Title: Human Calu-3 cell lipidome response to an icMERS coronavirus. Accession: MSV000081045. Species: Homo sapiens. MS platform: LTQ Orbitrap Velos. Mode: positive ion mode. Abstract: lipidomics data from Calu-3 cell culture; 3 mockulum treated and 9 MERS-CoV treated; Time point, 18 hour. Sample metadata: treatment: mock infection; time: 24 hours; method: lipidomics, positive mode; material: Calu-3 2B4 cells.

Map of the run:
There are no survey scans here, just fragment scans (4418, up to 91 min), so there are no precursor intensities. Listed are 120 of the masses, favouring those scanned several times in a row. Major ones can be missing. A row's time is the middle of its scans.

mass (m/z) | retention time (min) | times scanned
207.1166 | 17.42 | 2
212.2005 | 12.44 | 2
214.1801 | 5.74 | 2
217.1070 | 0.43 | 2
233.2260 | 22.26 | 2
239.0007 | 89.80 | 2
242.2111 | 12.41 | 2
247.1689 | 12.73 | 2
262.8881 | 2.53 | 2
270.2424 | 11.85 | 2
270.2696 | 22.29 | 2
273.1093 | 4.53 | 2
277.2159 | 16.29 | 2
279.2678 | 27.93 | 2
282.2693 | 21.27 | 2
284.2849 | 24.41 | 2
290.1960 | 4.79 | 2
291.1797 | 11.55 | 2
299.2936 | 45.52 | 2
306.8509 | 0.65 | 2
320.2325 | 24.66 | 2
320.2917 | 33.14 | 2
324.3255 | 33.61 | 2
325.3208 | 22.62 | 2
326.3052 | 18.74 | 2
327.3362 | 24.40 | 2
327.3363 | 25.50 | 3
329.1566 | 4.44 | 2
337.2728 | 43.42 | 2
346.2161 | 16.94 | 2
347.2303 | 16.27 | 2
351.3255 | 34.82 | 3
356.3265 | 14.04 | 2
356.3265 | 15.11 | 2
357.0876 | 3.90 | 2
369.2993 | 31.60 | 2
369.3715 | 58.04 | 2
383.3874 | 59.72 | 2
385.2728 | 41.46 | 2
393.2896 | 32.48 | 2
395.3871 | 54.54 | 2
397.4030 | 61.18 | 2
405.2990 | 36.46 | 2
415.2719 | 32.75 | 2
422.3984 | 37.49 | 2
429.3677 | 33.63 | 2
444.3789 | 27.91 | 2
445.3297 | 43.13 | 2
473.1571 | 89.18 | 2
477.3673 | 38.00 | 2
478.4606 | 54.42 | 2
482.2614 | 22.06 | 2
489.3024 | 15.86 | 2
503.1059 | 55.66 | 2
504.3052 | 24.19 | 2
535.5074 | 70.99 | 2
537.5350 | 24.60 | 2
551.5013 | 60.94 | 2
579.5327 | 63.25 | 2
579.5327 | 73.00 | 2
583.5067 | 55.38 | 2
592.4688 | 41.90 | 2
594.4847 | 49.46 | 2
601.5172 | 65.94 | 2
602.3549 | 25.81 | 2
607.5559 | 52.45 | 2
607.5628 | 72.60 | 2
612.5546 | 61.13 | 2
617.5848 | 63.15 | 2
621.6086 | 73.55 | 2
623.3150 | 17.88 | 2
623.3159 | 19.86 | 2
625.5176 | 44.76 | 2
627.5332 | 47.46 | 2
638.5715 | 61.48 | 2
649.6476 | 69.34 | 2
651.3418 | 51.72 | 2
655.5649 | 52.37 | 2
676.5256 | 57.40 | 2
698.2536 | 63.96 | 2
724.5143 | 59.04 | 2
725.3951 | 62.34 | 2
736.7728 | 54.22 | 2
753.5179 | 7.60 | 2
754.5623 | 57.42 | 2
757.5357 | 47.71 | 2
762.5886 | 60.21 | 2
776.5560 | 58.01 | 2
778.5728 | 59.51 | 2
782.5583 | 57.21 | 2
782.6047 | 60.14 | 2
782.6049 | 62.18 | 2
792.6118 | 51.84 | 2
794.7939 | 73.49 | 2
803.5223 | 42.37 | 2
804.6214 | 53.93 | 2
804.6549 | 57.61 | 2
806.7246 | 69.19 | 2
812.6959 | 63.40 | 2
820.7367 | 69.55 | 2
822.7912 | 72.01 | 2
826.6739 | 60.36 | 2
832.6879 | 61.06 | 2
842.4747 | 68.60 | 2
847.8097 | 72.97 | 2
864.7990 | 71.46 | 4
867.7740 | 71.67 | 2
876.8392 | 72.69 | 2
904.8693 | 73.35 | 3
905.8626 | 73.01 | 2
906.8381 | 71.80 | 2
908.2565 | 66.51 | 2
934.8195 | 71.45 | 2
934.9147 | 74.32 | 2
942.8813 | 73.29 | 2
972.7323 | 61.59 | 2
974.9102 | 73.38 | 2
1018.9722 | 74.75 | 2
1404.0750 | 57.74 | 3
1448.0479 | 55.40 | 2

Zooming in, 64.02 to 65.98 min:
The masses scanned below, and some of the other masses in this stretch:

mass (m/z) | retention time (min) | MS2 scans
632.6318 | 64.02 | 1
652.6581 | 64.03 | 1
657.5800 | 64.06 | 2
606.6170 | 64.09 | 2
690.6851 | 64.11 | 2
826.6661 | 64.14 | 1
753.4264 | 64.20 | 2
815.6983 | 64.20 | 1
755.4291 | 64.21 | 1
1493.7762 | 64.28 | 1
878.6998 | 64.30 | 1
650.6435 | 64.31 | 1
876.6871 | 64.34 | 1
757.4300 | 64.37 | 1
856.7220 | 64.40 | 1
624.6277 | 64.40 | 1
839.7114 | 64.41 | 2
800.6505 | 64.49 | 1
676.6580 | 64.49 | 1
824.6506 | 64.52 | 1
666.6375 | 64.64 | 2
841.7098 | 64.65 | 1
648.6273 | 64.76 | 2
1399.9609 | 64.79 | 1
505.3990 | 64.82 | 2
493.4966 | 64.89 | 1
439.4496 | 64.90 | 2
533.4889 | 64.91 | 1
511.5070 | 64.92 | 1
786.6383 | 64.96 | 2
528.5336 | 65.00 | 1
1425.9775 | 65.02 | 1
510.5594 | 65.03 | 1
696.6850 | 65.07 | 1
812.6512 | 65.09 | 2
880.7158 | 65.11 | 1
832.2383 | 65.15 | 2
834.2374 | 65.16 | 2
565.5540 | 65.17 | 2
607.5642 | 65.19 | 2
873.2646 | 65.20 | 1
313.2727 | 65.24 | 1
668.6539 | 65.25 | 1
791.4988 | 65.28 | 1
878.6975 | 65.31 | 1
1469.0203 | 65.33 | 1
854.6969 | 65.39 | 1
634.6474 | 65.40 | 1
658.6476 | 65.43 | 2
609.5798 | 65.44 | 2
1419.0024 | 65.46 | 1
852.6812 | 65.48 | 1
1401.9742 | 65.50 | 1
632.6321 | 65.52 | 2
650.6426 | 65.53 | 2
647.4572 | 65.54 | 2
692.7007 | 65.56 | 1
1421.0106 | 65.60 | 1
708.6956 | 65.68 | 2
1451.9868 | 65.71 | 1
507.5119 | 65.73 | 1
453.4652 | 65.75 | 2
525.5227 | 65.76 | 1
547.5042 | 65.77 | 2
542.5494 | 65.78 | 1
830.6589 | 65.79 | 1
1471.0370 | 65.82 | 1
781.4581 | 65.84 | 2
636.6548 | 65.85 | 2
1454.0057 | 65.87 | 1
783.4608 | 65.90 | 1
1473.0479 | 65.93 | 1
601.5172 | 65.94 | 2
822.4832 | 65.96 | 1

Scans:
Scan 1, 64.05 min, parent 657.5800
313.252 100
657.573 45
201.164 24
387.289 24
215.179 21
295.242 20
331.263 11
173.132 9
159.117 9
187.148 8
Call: Ion formula C43H77O4+; adduct and structure open.
Peak formulas, by exact mass: 159.117: C12H15+; 173.132: C13H17+; 187.148: C14H19+; 201.164: C15H21+; 215.179: C16H23+; 295.242: C22H31+; 313.252: C22H33O+; 331.263: C22H35O2+; 387.289: C25H39O3+

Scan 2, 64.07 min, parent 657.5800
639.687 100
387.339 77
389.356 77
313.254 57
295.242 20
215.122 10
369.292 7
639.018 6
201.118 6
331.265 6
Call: Ion formula probably C43H77O4+. Much of the strong signal is not assigned to this ion.

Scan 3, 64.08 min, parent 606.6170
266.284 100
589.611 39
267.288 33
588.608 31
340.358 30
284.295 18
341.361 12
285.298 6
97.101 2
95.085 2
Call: Ion C40H80NO2+, likely [M+H]+ of C40H79NO2; structure open.
Peak formulas, by exact mass: 266.284: C18H36N+; 284.295: C18H38NO+; 340.358: C22H46NO+; 588.608: C40H78NO+ (loss of H2O)

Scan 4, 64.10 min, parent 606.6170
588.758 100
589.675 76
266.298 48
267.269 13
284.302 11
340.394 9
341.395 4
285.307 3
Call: Ion formula C40H80NO2+; adduct and structure open. A better scan would help confirm this. Much of the strong signal is not assigned to this ion.

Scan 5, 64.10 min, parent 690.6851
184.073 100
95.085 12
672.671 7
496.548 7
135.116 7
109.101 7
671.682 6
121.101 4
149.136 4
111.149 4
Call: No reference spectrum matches. No formula scored well. Low-mass fragments fit 135.116 C10H15+, 109.101 C8H13+, 95.085 C7H11+.

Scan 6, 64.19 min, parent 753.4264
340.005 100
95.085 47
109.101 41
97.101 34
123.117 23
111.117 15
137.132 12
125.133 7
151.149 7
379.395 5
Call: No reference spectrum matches. No formula scored well. Low-mass fragments fit 151.149 C11H19+, 137.132 C10H17+, 125.133 C9H17+, 123.117 C9H15+, 111.117 C8H15+, 109.101 C8H13+, 97.101 C7H13+, 95.085 C7H11+.

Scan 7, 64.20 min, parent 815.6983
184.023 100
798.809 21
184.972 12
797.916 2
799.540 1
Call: Ion formula C47H96N2O6P+; adduct and structure open.

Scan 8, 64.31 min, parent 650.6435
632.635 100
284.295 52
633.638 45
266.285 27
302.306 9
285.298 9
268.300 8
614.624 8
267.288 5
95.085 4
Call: Tentatively the lipid Cer 42:1;O2 (C42H83NO3, [M+H]+).
Peak formulas, by exact mass: 95.085: C7H11+; 266.285: C18H36N+; 268.300: C18H38N+; 284.295: C18H38NO+; 302.306: C18H40NO2+; 614.624: C42H80NO+ (loss of 2 H2O); 632.635: C42H82NO2+ (loss of H2O)

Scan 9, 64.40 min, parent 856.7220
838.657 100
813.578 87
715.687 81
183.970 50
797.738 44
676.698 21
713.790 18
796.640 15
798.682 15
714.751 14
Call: Ion formula probably C50H98NO9+. A better scan would help confirm this. Much of the strong signal is not assigned to this ion.

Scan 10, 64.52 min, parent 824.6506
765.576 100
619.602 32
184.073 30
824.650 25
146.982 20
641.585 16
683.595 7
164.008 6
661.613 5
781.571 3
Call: Ion formula probably C46H92NNaO7P+. Class: Glycerophospholipids.
Peak formulas, by exact mass: 146.982: C2H5NaO4P+; 164.008: C2H8NNaO4P+; 661.613: C43H81O4+; 765.576: C43H83NaO7P+ (loss of C3H9N); 824.650: precursor

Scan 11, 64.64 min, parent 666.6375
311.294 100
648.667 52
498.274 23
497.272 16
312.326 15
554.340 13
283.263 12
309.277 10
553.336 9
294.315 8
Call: Ion formula probably C42H84NO4+.
Peak formulas, by exact mass: 283.263: C18H35O2+; 294.315: C20H40N+; 309.277: C20H37O2+; 311.294: C20H39O2+; 312.326: C20H42NO+

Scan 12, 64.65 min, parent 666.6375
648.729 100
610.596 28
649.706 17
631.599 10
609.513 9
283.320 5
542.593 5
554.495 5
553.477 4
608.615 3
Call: Ion formula probably C42H84NO4+. Much of the strong signal is not assigned to this ion.

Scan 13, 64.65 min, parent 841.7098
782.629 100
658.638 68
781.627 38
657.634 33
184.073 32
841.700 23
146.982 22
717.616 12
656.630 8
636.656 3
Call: Ion formula probably C49H98N2O6P+. A better scan would help confirm this.

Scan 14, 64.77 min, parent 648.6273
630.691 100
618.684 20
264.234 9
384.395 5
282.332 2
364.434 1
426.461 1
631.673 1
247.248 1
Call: Ion formula C42H82NO3+; adduct and structure open. A better scan would help confirm this. Much of the strong signal is not assigned to this ion.

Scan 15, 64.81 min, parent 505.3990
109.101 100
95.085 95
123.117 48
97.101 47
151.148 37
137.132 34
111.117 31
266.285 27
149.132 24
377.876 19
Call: Ion formula probably C30H53N2O4+. A better scan would help confirm this.
Peak formulas, by exact mass: 95.085: C7H11+; 97.101: C7H13+; 109.101: C8H13+; 111.117: C8H15+; 123.117: C9H15+; 137.132: C10H17+; 149.132: C11H17+; 151.148: C11H19+

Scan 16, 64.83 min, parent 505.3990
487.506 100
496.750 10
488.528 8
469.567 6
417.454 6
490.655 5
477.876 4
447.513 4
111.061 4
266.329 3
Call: Ion formula probably C30H53N2O4+. A better scan would help confirm this. Much of the strong signal is not assigned to this ion.

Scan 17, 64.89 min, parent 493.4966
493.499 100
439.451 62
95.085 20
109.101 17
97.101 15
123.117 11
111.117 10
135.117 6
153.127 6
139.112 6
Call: Ion formula probably C33H65O2+. A better scan would help confirm this.
Peak formulas, by exact mass: 95.085: C7H11+; 97.101: C7H13+; 109.101: C8H13+; 111.117: C8H15+; 123.117: C9H15+; 135.117: C10H15+; 139.112: C9H15O+; 153.127: C10H17O+; 439.451: C29H59O2+ (loss of C4H6); 493.499: precursor

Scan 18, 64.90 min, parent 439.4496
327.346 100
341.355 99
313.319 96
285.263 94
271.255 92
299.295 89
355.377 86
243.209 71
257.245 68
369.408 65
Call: Ion formula probably C29H59O2+. A better scan would help confirm this. Much of the strong signal is not assigned to this ion.

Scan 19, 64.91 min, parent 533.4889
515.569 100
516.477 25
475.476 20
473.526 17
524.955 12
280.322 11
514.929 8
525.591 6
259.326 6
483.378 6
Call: Ion formula C33H66NaO3+; adduct and structure open. This ion alone may not settle the call.

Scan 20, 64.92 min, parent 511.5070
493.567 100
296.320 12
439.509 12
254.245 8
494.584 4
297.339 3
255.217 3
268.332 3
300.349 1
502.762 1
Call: Ion formula C33H67O3+; adduct and structure open. A better scan would help confirm this. Much of the strong signal is not assigned to this ion.

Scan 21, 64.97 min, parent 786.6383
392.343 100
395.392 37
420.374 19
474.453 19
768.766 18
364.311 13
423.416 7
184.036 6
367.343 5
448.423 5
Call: Tentatively the lipid PE O-40:2 (C45H88NO7P, [M+H]+). A better scan would help confirm this.
Peak formulas, by exact mass: 184.036: C4H11NO5P+; 474.453: C28H60NO4+

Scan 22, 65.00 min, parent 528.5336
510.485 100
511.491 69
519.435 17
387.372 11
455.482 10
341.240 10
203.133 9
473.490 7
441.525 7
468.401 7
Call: Ion formula probably C33H70NO3+. A better scan would help confirm this.

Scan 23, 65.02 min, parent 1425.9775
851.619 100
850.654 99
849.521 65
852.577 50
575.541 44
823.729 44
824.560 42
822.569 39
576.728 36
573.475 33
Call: Ion formula probably C79H143O17P2+. This ion alone may not settle the call. Much of the strong signal is not assigned to this ion.

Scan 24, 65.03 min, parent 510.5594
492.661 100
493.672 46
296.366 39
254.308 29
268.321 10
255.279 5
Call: Ion formula C34H72NO+; adduct and structure open. A better scan would help confirm this.

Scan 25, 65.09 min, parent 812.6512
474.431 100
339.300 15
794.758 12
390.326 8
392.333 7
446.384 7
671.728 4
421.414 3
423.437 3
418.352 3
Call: Ion C47H91NO7P+, likely [M+H]+ of C47H90NO7P; structure open. Class: Glycerophospholipids. A better scan would help confirm this.
Peak formulas, by exact mass: 474.431: C31H56NO2+

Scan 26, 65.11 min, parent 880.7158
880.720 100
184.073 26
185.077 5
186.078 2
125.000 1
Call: Lipid PC O-44:4 (C52H98NO7P, [M+H]+); chains and positions are not fixed.
Peak formulas, by exact mass: 184.073: C5H15NO4P+; 880.720: precursor

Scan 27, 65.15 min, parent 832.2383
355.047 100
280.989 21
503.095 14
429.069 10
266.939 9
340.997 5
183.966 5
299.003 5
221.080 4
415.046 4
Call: Reads as siloxane background ion. A better scan would help confirm this.

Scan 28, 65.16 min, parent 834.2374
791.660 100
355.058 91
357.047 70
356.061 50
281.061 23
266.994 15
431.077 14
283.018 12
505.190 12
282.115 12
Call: Reads as siloxane background ion. A better scan would help confirm this.

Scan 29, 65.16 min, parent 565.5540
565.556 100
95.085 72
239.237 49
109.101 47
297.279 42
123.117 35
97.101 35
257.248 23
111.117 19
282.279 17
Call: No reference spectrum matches. Ranked ion formulas (unconfirmed): C37H73O3+ 0.79. If right, neutral C37H72O3, [M+H]+. Under C37H73O3+: peaks explained: 297.279 C19H37O2+, 257.248 C16H33O2+, 239.237 C16H31O+, 123.117 C9H15+, 111.117 C8H15+, 109.101 C8H13+, 97.101 C7H13+, 95.085 C7H11+.

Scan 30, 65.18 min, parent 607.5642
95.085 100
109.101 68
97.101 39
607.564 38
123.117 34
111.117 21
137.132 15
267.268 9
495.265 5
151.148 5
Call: Ion formula C39H75O4+; adduct and structure open. Class: Glycerolipids.
Peak formulas, by exact mass: 95.085: C7H11+; 97.101: C7H13+; 109.101: C8H13+; 111.117: C8H15+; 123.117: C9H15+; 137.132: C10H17+; 151.148: C11H19+; 267.268: C18H35O+; 607.564: precursor

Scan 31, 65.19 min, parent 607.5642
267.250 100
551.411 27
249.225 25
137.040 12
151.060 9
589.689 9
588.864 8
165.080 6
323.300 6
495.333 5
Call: Ion formula C39H75O4+; adduct and structure open. A better scan would help confirm this.

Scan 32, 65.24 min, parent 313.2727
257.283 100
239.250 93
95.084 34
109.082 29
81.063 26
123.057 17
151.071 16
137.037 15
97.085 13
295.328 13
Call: Ion formula probably C19H37O3+. Much of the strong signal is not assigned to this ion.

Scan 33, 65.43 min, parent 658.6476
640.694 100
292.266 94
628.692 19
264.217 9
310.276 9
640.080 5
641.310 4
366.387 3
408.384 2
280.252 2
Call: Ion formula C44H84NO2+; adduct and structure open. A better scan would help confirm this. Much of the strong signal is not assigned to this ion.

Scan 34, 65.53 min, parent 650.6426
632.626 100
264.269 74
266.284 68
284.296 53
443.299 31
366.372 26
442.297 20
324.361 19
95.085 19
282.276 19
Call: Ion formula C42H84NO3+; adduct and structure open. Class: Sphingolipids.
Peak formulas, by exact mass: 95.085: C7H11+; 264.269: C18H34N+; 266.284: C18H36N+; 284.296: C18H38NO+; 324.361: C22H46N+; 366.372: C24H48NO+

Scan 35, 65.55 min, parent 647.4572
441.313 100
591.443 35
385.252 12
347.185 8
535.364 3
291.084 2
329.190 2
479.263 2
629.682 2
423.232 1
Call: Ion formula C42H64O3P+; adduct and structure open. A better scan would help confirm this.

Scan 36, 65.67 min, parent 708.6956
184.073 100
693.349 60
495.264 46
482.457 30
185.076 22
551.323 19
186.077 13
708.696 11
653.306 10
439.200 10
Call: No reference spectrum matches. No formula scored well.

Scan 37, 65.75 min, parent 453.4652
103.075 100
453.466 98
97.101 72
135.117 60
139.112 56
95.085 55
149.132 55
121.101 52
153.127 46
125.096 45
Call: Tentatively methyl nonacosanoate, CCCCCCCCCCCCCCCCCCCCCCCCCCCCC(=O)OC or a related isomer (C30H60O2, [M+H]+). Class: Fatty Acyls.
Peak formulas, by exact mass: 95.085: C7H11+; 97.101: C7H13+; 103.075: C5H11O2+; 121.101: C9H13+; 125.096: C8H13O+; 135.117: C10H15+; 139.112: C9H15O+; 149.132: C11H17+; 153.127: C10H17O+; 453.466: precursor
Candidates for C30H60O2 [M+H]+, with the chance of each: 0.37 methyl nonacosanoate, CCCCCCCCCCCCCCCCCCCCCCCCCCCCC(=O)OC; 0.06 ethyl octacosanoate, CCCCCCCCCCCCCCCCCCCCCCCCCCCC(=O)OCC; 0.04 Octyl docosanoate, CCCCCCCCCCCCCCCCCCCCCC(=O)OCCCCCCCC; 0.53 none of these

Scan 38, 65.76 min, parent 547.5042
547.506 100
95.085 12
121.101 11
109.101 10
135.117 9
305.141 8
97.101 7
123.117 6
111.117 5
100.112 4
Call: Ion formula probably C34H68NaO3+. This ion alone may not settle the call.
Peak formulas, by exact mass: 95.085: C7H11+; 97.101: C7H13+; 109.101: C8H13+; 111.117: C8H15+; 121.101: C9H13+; 123.117: C9H15+; 135.117: C10H15+; 547.506: precursor

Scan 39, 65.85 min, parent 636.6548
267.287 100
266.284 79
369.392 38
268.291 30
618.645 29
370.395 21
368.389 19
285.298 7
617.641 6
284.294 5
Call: Ion formula probably C42H84NO2+. The selected precursor is its M+2 isotope peak.

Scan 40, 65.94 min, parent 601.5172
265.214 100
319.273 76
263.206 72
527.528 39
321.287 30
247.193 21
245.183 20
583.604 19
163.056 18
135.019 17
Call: Ion formula probably C39H69O4+. A better scan would help confirm this. Much of the strong signal is not assigned to this ion.

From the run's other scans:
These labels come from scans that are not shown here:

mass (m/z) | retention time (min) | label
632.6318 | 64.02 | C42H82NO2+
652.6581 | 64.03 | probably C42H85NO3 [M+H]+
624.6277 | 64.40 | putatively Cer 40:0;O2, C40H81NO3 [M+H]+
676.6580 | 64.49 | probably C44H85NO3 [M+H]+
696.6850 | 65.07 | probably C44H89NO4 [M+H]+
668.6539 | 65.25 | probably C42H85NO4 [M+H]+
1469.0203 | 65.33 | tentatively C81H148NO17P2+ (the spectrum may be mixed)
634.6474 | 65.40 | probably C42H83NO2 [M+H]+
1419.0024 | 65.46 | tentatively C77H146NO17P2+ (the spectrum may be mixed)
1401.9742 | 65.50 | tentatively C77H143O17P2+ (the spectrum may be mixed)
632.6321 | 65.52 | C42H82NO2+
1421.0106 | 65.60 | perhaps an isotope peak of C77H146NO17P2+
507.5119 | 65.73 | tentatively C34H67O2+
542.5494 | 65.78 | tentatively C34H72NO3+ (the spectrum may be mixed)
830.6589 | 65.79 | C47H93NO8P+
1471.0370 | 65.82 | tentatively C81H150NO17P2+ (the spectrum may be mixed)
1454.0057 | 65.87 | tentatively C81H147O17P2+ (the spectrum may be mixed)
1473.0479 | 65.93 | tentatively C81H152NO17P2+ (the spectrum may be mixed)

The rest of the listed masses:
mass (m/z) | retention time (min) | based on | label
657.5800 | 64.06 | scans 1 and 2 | C43H77O4+
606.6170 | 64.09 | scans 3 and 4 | probably C40H79NO2 [M+H]+
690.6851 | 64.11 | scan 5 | unlabelled
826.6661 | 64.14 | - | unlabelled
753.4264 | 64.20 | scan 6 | unlabelled
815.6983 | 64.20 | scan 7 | probably C47H96N2O6P+
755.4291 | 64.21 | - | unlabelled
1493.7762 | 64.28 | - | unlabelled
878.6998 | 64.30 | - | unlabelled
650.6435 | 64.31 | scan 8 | tentatively Cer 42:1;O2, C42H83NO3 [M+H]+
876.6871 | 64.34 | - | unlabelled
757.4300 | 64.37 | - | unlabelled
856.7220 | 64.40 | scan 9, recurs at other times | tentatively C50H98NO9+ (the spectrum may be mixed) (perhaps background, or a peak's tail)
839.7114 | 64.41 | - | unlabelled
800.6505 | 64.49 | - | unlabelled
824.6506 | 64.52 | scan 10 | tentatively C46H92NNaO7P+
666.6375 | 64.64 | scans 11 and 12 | tentatively C42H84NO4+
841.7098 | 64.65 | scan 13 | tentatively C49H98N2O6P+
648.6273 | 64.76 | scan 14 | probably C42H82NO3+ (the spectrum may be mixed)
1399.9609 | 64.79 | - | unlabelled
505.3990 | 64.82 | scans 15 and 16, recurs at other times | tentatively C30H53N2O4+ (perhaps background, or a peak's tail)
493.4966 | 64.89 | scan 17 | tentatively C33H65O2+
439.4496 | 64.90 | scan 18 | tentatively C29H59O2+ (the spectrum may be mixed)
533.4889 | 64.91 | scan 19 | probably C33H66NaO3+
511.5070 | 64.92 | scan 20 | probably C33H67O3+ (the spectrum may be mixed)
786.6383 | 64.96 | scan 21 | tentatively PE O-40:2, C45H88NO7P [M+H]+
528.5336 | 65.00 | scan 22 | tentatively C33H70NO3+
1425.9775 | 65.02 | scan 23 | tentatively C79H143O17P2+ (the spectrum may be mixed)
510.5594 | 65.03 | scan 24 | probably C34H72NO+
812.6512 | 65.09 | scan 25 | probably C47H90NO7P [M+H]+
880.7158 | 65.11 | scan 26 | PC O-44:4, C52H98NO7P [M+H]+
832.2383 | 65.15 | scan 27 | probably a siloxane background ion
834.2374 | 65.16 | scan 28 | probably a siloxane background ion
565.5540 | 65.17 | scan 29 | unlabelled
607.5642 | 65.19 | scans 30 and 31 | C39H75O4+
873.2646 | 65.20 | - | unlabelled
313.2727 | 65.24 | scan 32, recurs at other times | tentatively C19H37O3+ (the spectrum may be mixed) (perhaps background, or a peak's tail)
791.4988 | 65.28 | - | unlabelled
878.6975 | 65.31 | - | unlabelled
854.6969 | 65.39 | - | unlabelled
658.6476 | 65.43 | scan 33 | probably C44H84NO2+ (the spectrum may be mixed)
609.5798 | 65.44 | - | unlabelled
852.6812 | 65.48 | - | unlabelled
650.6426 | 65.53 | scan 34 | C42H84NO3+
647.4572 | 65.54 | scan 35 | probably C42H64O3P+
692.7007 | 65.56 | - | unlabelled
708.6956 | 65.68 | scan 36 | unlabelled
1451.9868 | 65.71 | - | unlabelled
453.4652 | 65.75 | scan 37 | tentatively methyl nonacosanoate or an isomer, C30H60O2 [M+H]+
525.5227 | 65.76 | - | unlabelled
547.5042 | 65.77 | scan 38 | tentatively C34H68NaO3+
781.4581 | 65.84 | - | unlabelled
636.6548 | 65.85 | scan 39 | perhaps an isotope peak of C42H84NO2+
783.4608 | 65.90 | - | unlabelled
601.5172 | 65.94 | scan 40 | tentatively C39H69O4+ (the spectrum may be mixed)
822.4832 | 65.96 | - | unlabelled